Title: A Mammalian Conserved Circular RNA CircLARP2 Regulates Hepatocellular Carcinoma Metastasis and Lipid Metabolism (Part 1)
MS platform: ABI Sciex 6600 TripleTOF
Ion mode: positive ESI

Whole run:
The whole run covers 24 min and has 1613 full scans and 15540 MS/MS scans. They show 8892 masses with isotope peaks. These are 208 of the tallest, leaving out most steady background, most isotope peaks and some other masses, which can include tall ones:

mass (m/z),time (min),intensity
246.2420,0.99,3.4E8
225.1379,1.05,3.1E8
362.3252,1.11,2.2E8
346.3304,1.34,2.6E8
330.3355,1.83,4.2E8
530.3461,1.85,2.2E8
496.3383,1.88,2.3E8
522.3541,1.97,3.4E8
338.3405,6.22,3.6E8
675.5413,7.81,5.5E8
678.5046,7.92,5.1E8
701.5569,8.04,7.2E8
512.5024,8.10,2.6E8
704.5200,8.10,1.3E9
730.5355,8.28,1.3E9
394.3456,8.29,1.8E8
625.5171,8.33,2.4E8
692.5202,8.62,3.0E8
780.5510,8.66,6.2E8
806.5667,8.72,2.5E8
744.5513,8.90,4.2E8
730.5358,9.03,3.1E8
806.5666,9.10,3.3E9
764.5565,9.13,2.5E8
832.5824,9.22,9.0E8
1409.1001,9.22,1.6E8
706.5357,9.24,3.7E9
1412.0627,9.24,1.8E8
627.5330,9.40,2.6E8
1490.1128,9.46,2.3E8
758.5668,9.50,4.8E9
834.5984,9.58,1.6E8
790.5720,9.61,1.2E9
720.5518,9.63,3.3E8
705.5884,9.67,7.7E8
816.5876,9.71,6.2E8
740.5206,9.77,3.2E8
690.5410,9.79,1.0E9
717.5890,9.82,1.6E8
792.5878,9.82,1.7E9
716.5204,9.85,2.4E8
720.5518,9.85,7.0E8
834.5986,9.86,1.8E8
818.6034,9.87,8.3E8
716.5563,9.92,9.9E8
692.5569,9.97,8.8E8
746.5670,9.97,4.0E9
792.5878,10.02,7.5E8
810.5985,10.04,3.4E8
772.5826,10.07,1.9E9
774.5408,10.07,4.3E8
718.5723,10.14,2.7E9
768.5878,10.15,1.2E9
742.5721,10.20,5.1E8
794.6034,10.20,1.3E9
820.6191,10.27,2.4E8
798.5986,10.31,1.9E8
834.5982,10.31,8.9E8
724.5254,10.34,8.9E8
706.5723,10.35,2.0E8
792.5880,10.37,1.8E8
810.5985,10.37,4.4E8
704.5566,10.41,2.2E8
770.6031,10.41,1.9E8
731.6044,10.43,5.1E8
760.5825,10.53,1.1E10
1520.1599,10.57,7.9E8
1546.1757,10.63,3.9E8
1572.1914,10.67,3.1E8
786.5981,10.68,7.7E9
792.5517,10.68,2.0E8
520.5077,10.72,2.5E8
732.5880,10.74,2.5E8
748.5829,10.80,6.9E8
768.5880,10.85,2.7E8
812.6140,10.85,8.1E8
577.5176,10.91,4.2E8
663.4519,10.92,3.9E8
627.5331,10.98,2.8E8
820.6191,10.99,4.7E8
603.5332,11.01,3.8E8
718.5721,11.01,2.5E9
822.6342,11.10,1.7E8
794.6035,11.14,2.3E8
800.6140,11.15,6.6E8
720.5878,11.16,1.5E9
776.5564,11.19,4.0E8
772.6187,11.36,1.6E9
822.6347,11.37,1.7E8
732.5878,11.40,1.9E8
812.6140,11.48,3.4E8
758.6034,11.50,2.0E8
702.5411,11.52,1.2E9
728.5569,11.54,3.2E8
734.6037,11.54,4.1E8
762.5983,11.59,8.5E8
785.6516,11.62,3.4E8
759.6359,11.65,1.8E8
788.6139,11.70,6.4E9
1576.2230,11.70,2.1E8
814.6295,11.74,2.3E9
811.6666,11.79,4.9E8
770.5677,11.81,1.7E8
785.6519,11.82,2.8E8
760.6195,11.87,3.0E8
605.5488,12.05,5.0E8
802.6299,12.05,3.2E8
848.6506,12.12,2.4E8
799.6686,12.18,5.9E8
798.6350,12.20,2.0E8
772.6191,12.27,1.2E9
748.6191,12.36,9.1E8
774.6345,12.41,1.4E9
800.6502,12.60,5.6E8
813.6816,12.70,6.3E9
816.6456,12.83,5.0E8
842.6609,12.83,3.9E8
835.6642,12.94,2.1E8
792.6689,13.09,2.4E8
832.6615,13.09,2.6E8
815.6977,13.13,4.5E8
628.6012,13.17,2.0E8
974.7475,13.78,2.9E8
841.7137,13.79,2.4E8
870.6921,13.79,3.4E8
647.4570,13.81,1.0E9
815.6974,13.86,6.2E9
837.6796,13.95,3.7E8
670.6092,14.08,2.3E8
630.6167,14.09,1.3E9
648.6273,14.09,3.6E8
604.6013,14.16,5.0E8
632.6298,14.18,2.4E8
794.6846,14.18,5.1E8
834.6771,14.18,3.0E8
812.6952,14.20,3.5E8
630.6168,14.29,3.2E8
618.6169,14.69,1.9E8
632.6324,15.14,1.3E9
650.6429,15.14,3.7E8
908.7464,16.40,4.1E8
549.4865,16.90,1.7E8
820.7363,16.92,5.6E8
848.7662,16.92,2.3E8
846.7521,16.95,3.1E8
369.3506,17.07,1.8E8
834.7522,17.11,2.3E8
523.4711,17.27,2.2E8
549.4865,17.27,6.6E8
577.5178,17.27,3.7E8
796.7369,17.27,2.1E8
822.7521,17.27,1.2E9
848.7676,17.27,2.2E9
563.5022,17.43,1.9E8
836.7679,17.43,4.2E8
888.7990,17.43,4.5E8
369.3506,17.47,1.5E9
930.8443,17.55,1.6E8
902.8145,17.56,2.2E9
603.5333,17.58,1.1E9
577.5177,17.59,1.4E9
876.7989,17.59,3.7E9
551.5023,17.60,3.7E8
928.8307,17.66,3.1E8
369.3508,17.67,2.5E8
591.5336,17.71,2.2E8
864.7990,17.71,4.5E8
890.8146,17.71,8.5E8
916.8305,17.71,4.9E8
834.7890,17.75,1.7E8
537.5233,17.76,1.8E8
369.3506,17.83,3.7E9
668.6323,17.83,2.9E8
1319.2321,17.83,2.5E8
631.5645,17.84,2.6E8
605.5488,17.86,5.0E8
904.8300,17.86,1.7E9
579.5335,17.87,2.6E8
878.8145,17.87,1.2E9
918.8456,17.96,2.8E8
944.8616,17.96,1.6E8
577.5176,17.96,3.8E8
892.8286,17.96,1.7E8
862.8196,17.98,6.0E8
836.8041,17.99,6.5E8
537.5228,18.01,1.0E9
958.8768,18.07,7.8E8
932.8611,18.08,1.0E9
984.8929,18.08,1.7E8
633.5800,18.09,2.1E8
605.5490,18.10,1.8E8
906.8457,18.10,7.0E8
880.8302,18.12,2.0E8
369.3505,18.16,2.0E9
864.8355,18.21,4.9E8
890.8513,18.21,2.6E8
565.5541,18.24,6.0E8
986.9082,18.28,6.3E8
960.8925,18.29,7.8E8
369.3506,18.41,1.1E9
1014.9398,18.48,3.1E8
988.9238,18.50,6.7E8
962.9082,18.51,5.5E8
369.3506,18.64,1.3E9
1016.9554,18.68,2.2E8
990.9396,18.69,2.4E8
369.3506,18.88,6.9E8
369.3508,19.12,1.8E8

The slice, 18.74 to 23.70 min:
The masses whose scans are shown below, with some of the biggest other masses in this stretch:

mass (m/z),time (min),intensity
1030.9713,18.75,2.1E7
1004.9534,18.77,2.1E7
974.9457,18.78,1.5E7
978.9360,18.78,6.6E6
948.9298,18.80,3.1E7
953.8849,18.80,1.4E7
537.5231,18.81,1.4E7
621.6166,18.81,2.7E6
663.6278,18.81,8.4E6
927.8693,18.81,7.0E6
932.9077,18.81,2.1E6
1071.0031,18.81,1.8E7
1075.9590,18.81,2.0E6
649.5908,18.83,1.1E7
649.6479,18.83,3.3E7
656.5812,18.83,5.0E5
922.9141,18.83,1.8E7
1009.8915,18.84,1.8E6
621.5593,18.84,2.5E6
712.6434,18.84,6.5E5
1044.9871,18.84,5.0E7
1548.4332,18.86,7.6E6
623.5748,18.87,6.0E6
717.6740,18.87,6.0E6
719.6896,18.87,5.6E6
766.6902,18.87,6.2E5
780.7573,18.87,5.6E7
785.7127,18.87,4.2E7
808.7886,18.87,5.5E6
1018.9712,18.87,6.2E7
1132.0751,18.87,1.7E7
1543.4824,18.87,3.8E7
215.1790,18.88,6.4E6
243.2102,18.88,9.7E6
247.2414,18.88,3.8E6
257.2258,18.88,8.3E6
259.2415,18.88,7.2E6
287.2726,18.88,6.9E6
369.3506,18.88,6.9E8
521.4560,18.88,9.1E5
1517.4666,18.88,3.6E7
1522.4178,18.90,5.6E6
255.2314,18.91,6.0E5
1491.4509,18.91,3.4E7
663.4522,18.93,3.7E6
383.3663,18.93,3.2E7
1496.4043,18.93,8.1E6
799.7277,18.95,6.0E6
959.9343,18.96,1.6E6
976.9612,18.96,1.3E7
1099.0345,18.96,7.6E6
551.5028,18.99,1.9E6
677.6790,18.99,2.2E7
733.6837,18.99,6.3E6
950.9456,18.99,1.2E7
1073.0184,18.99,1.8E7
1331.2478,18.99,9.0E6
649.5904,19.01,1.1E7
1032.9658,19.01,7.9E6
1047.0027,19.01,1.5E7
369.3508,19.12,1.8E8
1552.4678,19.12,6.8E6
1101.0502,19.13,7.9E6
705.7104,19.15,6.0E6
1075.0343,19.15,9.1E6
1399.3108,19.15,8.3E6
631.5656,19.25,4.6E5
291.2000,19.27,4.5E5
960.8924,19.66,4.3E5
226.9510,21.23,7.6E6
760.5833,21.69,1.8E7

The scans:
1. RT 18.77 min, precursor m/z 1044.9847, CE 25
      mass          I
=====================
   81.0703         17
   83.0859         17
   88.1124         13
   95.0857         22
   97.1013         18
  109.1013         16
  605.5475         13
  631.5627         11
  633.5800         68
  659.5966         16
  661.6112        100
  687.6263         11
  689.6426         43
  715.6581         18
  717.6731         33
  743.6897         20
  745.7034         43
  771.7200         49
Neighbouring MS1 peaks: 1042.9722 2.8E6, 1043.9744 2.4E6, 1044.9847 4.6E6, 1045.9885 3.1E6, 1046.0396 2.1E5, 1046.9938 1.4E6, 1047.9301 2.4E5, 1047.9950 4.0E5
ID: Assigned ions: 689.6426 C45H85O4+, 661.6112 C43H81O4+, 633.5800 C41H77O4+, 95.0857 C7H11+. Ion formula probably C67H130NO6+.

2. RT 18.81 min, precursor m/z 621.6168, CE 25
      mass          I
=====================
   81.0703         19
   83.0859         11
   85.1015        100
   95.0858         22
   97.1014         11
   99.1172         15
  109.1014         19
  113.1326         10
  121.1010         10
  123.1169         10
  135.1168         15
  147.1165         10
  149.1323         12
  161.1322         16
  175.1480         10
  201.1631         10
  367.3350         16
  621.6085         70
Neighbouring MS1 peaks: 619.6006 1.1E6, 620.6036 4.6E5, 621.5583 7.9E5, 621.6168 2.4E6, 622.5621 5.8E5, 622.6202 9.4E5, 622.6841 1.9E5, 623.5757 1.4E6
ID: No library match. Formula candidates: C41H81O3+ 0.85. The first would be C41H80O3 as [M+H]+. If C41H81O3+: assigned product ions: 109.1014 C8H13+, 95.0858 C7H11+, 85.1015 C6H13+, 81.0703 C6H9+.

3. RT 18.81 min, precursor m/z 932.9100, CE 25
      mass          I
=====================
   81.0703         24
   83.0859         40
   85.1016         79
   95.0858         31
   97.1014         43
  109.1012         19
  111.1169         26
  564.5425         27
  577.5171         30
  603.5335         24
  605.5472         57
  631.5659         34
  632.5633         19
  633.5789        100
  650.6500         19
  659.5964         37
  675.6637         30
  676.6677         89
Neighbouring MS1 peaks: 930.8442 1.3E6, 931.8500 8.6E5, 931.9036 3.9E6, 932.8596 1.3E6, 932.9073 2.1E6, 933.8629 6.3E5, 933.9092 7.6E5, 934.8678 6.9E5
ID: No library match. No formula scored well. Low-mass fragments fit 111.1169 C8H15+, 97.1014 C7H13+, 95.0858 C7H11+, 85.1016 C6H13+, 83.0859 C6H11+.

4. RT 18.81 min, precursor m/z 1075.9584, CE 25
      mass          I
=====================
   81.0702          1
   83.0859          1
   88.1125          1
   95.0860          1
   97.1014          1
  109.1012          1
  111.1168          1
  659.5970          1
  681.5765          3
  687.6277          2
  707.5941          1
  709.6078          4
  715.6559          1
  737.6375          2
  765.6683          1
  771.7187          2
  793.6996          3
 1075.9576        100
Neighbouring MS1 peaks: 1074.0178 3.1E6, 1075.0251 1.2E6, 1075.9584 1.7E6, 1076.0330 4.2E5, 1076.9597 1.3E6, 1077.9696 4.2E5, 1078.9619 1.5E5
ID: Ion formula C69H128NaO6+; adduct and structure open. This ion alone may not settle the call.

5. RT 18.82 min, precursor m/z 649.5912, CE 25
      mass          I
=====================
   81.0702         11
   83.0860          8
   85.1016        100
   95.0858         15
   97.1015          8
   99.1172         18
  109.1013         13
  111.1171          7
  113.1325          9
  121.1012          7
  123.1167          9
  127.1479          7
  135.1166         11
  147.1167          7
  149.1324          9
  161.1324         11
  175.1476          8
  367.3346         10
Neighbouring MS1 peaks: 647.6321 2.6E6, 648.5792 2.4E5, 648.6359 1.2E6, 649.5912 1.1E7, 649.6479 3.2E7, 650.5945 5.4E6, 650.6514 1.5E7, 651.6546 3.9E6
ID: Assigned product ions: 109.1013 C8H13+, 99.1172 C7H15+, 95.0858 C7H11+, 85.1016 C6H13+. Ion formula probably C45H77O2+. Estimated probability 0.89. The spectrum may be mixed.

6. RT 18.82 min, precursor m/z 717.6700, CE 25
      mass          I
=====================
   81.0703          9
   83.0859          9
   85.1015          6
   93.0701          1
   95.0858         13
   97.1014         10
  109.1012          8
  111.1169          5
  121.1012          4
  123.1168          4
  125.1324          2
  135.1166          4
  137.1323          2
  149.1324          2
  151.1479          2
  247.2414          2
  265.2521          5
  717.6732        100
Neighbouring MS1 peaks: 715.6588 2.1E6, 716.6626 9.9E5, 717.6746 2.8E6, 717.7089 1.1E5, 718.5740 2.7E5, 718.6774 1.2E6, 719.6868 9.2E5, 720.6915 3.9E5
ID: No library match. No formula scored well. Low-mass fragments fit 109.1012 C8H13+, 97.1014 C7H13+, 95.0858 C7H11+, 83.0859 C6H11+, 81.0703 C6H9+.

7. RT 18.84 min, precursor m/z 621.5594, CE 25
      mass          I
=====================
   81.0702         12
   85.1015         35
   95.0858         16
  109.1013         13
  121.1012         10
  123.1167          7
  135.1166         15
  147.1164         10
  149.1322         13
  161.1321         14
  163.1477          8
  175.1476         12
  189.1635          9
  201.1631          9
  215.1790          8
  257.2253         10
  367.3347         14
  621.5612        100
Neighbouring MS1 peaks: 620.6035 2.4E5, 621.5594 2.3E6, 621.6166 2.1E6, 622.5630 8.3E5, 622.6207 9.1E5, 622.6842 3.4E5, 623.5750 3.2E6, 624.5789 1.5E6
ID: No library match. Formula candidates: C43H73O2+ 0.89. If C43H73O2+: fragments: 95.0858 C7H11+, 85.1015 C6H13+.

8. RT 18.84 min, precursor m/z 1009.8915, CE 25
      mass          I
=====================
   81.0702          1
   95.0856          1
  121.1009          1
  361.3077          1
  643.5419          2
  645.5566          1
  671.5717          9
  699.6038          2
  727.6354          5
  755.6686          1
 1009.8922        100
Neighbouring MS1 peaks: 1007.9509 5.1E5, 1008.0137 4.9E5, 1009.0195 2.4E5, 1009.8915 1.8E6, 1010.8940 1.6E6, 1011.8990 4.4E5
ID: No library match. No formula scored well. Low-mass fragments fit 121.1009 C9H13+, 95.0856 C7H11+, 81.0702 C6H9+.

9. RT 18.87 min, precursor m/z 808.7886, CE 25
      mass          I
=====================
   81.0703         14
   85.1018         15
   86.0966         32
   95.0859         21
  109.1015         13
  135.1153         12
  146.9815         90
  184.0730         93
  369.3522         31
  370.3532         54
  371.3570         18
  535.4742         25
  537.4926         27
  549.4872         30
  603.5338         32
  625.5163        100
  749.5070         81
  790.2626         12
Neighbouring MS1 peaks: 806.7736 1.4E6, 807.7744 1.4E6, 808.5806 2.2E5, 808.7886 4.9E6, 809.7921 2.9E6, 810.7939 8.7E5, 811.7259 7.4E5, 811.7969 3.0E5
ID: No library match. No formula scored well. Low-mass fragments fit 109.1015 C8H13+, 95.0859 C7H11+, 86.0966 C5H12N+, 81.0703 C6H9+.

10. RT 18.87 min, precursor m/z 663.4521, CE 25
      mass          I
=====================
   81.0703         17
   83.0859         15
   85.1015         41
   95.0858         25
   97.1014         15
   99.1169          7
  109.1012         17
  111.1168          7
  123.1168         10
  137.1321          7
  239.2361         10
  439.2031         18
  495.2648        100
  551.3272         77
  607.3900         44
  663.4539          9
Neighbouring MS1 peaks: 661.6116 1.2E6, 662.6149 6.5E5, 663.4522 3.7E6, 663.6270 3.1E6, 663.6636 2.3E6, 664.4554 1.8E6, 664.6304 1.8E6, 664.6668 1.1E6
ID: Fragments: 607.3900 C38H56O4P+, 551.3272 C34H48O4P+, 495.2648 C30H40O4P+. [M+H]+ of C42H63O4P; a weak lead is Tris(2,4-di-tert-butylphenyl)phosphate, CC(C)(C)c1ccc(OP(=O)(Oc2ccc(C(C)(C)C)cc2C(C)(C)C)Oc2ccc(C(C)(C)C)cc2C(C)(C)C)c(C(C)(C)C)c1 or something close to it. Estimated probability 0.70. The spectrum may be mixed.
Ranked candidates for C42H63O4P [M+H]+: 0.47 Tris(2,4-di-tert-butylphenyl)phosphate, CC(C)(C)c1ccc(OP(=O)(Oc2ccc(C(C)(C)C)cc2C(C)(C)C)Oc2ccc(C(C)(C)C)cc2C(C)(C)C)c(C(C)(C)C)c1; 0.04 tris(3,5-ditert-butylphenyl) phosphate, CC(C)(C)c1cc(OP(=O)(Oc2cc(C(C)(C)C)cc(C(C)(C)C)c2)Oc2cc(C(C)(C)C)cc(C(C)(C)C)c2)cc(C(C)(C)C)c1; 0.49 not listed

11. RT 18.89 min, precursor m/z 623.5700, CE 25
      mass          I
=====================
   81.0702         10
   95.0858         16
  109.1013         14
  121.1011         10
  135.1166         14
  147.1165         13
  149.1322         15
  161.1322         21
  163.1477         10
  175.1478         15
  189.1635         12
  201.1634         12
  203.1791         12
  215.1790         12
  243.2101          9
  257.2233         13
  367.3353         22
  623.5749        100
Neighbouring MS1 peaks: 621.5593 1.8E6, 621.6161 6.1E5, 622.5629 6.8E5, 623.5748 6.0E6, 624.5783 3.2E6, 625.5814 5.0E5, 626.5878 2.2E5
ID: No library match. Formula candidates: C38H75N2O4+ 0.75. If C38H75N2O4+: peaks explained: 161.1322 C12H17+, 95.0858 C7H11+.

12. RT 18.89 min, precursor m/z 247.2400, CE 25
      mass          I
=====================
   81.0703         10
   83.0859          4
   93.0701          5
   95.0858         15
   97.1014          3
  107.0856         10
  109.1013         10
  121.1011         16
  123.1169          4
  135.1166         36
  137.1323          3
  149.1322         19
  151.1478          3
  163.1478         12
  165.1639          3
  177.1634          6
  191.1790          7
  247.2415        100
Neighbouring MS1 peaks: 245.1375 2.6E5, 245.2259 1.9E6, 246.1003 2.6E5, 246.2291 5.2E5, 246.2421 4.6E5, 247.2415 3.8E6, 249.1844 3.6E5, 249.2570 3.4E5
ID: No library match. No formula scored well. Losses from the precursor: C4H8 to 191.1790. Low-mass fragments fit 163.1478 C12H19+, 149.1322 C11H17+, 135.1166 C10H15+, 121.1011 C9H13+, 83.0859 C6H11+.

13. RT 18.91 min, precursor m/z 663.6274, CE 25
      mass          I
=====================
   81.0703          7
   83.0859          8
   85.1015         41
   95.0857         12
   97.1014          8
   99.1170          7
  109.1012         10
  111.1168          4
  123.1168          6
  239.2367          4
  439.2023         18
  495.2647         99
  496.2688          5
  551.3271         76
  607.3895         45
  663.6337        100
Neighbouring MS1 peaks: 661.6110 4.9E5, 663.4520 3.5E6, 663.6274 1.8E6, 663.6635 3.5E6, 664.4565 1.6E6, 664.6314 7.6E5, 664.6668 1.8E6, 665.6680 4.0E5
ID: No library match. No formula scored well. Low-mass fragments fit 109.1012 C8H13+, 97.1014 C7H13+, 95.0857 C7H11+, 85.1015 C6H13+, 83.0859 C6H11+. The spectrum may be mixed.

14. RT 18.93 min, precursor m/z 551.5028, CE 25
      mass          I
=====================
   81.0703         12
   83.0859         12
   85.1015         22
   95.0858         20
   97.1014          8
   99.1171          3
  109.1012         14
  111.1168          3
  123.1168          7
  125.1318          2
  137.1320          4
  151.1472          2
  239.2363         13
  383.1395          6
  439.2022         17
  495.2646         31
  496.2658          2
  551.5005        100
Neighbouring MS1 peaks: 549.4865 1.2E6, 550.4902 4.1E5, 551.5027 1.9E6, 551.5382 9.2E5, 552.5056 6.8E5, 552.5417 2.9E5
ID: Fragment formulas: 95.0858 C7H11+, 85.1015 C6H13+. Ion formula C35H67O4+; adduct and structure open. Estimated probability 1.00. Likely class: Glycerolipids.

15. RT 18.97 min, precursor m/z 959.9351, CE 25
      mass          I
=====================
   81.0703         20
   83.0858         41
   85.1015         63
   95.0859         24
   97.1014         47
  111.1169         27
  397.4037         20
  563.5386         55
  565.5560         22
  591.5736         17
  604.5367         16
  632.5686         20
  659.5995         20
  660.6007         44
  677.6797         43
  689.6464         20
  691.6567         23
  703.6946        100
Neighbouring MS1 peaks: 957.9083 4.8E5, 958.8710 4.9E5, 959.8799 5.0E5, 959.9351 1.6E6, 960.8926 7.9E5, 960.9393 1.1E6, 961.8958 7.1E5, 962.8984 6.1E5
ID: Peaks explained: 703.6946 C47H91O3+, 677.6797 C45H89O3+, 563.5386 C37H71O3+, 97.1014 C7H13+, 85.1015 C6H13+, 83.0858 C6H11+. Ion formula probably C63H123O5+. Estimated probability 0.51.

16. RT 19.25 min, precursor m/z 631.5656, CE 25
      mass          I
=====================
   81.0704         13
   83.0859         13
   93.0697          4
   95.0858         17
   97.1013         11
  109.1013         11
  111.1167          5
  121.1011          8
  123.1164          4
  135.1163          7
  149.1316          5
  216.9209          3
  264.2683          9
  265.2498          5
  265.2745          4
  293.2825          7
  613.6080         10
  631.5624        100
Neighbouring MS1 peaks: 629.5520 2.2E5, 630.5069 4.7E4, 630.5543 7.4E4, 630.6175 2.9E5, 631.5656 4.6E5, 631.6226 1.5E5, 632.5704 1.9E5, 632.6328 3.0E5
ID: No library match. Formula candidates: C41H75O4+ 0.53. The first would be C41H74O4 as [M+H]+. If C41H75O4+: fragments: 97.1013 C7H13+, 95.0858 C7H11+, 83.0859 C6H11+, 81.0704 C6H9+.

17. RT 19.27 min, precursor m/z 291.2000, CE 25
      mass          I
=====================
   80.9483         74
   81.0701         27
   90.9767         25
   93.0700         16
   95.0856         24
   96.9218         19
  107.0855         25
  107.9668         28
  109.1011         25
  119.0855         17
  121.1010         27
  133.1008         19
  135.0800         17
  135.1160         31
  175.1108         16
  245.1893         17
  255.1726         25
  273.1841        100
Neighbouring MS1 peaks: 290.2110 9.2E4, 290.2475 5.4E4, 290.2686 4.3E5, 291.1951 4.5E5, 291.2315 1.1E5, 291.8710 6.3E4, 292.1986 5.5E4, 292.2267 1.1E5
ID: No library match. No formula scored well. Low-mass fragments fit 81.0701 C6H9+.

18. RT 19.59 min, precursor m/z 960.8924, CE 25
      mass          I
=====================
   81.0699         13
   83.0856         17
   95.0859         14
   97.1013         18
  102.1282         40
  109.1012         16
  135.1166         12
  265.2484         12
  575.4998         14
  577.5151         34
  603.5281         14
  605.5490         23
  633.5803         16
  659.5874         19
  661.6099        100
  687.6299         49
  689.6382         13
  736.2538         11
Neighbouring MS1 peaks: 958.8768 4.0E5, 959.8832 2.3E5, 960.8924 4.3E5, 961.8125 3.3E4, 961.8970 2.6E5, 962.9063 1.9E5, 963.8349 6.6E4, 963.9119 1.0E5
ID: Peaks explained: 687.6299 C45H83O4+, 605.5490 C39H73O4+, 97.1013 C7H13+. Ion formula C61H118NO6+; adduct and structure open. Estimated probability 1.00. Likely class: Glycerolipids.

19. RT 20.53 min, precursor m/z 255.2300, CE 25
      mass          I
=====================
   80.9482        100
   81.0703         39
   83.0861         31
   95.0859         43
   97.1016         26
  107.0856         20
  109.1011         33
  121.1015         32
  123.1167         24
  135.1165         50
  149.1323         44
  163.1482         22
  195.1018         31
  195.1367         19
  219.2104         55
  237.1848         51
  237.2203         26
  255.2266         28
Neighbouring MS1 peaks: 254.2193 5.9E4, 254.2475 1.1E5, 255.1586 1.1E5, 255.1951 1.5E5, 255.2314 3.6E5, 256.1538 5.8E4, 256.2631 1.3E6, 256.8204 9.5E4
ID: Fragments: 219.2104 C16H27+, 135.1165 C10H15+, 121.1015 C9H13+, 109.1011 C8H13+, 95.0859 C7H11+, 81.0703 C6H9+. Ion formula C16H31O2+; adduct and structure open. Estimated probability 1.00. The spectrum may be mixed.

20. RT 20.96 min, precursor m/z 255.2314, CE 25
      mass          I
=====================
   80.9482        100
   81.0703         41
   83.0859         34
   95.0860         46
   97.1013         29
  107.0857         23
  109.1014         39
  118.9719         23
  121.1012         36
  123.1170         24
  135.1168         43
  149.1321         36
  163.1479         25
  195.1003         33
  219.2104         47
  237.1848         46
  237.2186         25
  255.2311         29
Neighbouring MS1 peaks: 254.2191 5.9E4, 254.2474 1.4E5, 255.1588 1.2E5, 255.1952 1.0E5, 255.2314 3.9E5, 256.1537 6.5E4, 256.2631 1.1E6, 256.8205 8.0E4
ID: Assigned product ions: 219.2104 C16H27+, 135.1168 C10H15+, 95.0860 C7H11+. Ion formula C16H31O2+; adduct and structure open. Estimated probability 1.00.

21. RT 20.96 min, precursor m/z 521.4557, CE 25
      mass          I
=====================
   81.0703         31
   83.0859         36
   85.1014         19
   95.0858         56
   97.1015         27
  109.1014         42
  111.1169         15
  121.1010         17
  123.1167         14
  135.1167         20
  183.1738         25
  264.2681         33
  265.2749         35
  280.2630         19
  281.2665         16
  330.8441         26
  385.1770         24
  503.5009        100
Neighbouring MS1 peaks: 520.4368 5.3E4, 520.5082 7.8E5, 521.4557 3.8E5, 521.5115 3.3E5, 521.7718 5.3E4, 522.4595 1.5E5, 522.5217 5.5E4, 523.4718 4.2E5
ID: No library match. No formula scored well. Low-mass fragments fit 109.1014 C8H13+, 97.1015 C7H13+, 95.0858 C7H11+, 83.0859 C6H11+, 81.0703 C6H9+. The spectrum may be mixed.

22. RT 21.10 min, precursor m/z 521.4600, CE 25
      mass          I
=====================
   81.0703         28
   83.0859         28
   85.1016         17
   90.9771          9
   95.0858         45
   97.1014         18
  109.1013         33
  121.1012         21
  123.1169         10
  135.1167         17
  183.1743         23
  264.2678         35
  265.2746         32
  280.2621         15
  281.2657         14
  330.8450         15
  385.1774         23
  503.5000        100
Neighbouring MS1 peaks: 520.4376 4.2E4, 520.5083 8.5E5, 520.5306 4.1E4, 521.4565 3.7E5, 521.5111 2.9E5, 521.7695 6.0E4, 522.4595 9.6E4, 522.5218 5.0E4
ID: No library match. No formula scored well. Low-mass fragments fit 121.1012 C9H13+, 109.1013 C8H13+, 95.0858 C7H11+, 83.0859 C6H11+, 81.0703 C6H9+.

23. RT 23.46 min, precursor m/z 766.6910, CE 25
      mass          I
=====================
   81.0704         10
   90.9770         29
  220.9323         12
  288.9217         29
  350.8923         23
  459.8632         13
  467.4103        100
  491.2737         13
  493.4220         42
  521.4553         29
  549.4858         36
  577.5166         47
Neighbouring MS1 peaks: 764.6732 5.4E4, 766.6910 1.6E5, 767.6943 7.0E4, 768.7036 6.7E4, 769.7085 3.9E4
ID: [M+NH4]+ of TG 44:1, C47H88O6 (rule-based lipid annotation).

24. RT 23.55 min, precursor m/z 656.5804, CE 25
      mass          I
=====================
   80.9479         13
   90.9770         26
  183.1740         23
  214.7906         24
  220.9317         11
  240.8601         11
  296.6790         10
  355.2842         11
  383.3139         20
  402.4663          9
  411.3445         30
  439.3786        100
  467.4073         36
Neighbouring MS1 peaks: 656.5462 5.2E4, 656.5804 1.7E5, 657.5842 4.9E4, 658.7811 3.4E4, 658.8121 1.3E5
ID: [M+NH4]+ of TG 36:0, C39H74O6 (rule-based lipid annotation).

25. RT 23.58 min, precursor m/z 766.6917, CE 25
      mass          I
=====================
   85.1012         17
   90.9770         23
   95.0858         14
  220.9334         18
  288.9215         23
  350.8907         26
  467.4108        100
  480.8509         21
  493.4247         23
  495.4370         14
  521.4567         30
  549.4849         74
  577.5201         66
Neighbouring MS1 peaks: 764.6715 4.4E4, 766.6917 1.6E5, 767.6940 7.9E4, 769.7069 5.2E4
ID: Peaks explained: 577.5201 C37H69O4+, 521.4567 C33H61O4+, 467.4108 C29H55O4+. Level 3: TG 44:1 | C47H88O6 | [M+NH4]+. Only the total of carbons and double bonds is known.

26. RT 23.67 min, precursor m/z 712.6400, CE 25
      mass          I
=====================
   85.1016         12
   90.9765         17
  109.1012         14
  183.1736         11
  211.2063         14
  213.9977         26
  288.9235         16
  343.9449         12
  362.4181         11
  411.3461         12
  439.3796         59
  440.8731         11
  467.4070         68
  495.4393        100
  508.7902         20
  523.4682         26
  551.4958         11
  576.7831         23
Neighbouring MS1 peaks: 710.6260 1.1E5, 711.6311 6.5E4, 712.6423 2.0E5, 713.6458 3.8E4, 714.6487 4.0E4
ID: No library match. No formula scored well. Low-mass fragments fit 109.1012 C8H13+, 85.1016 C6H13+.

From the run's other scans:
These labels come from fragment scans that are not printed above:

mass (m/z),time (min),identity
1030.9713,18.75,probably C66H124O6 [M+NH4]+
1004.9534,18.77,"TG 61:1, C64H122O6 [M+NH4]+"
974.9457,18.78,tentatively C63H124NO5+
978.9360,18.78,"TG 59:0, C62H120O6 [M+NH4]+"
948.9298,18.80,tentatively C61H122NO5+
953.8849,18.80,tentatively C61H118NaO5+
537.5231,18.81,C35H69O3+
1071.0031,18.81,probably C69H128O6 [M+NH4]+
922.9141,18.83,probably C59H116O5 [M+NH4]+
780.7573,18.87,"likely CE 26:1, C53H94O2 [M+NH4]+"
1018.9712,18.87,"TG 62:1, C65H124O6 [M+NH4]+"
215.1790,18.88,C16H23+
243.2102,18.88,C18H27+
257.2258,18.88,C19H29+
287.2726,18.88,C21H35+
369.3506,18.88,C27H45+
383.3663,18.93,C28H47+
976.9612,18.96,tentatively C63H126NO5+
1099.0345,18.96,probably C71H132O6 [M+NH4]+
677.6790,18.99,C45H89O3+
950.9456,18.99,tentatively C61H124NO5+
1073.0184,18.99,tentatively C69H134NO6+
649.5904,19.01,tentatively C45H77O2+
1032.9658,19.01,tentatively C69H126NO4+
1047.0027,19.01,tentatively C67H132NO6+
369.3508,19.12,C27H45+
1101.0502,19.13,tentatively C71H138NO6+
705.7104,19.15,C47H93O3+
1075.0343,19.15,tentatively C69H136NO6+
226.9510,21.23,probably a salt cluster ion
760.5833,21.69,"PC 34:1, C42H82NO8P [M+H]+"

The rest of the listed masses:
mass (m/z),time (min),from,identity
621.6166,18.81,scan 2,not assigned
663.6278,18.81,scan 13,not assigned
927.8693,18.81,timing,probably [M+Na]+ of the molecule that gives 922.9141 (C59H116O5)
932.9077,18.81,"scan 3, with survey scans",probably an isotope peak of 931.9036
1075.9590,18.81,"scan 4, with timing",probably [M+Na]+ of the molecule that gives 1071.0031 (C69H128O6)
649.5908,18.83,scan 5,tentatively C45H77O2+ (the spectrum may be mixed)
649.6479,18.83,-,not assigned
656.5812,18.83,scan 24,"TG 36:0, C39H74O6 [M+NH4]+"
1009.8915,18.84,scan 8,not assigned
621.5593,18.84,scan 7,not assigned
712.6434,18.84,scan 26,not assigned
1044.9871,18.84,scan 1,tentatively C67H130NO6+
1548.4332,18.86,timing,probably [2M+Na]+ of the molecule that gives 780.7573 (likely CE 26:1)
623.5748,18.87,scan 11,not assigned
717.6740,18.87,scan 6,not assigned
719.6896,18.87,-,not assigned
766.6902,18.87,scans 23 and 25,"TG 44:1, C47H88O6 [M+NH4]+"
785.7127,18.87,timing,probably [M+Na]+ of the molecule that gives 780.7573 (likely CE 26:1)
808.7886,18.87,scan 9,not assigned
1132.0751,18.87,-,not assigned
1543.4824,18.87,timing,probably [2M+NH4]+ of the molecule that gives 780.7573 (likely CE 26:1)
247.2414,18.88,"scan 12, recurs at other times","not assigned (perhaps background, or a peak's tail)"
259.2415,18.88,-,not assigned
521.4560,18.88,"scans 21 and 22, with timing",probably an in-source fragment of the molecule that gives 766.6902 (TG 44:1)
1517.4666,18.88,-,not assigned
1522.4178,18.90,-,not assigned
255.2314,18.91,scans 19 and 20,C16H31O2+ (the spectrum may be mixed)
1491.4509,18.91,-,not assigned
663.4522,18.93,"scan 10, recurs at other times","tentatively Tris(2,4-di-tert-butylphenyl)phosphate or an isomer, C42H63O4P [M+H]+ (the spectrum may be mixed), usually a lab contaminant (perhaps background, or a peak's tail)"
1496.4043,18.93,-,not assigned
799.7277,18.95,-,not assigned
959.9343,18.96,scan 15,tentatively C63H123O5+
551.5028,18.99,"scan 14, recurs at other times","C35H67O4+ (perhaps background, or a peak's tail)"
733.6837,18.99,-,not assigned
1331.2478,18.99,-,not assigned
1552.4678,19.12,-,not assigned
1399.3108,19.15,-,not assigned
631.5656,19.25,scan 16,not assigned
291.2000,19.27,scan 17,not assigned
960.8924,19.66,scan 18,C61H118NO6+

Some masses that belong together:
- At 18.81 min, 2 masses probably come from one molecule, C69H128O6: 1071.0031 [M+NH4]+ and 1075.9590 [M+Na]+.
- At 18.83 min, 2 masses probably come from one molecule, C59H116O5: 922.9141 [M+NH4]+ and 927.8693 [M+Na]+.
- At 18.87 min, 2 masses probably come from one molecule, TG 44:1 (C47H88O6): 766.6902 [M+NH4]+ and 521.4560 fragment.
- At 18.87 min, 4 masses probably come from one molecule, likely CE 26:1 (C53H94O2): 780.7573 [M+NH4]+, 785.7127 [M+Na]+, 1548.4332 [2M+Na]+ and 1543.4824 [2M+NH4]+.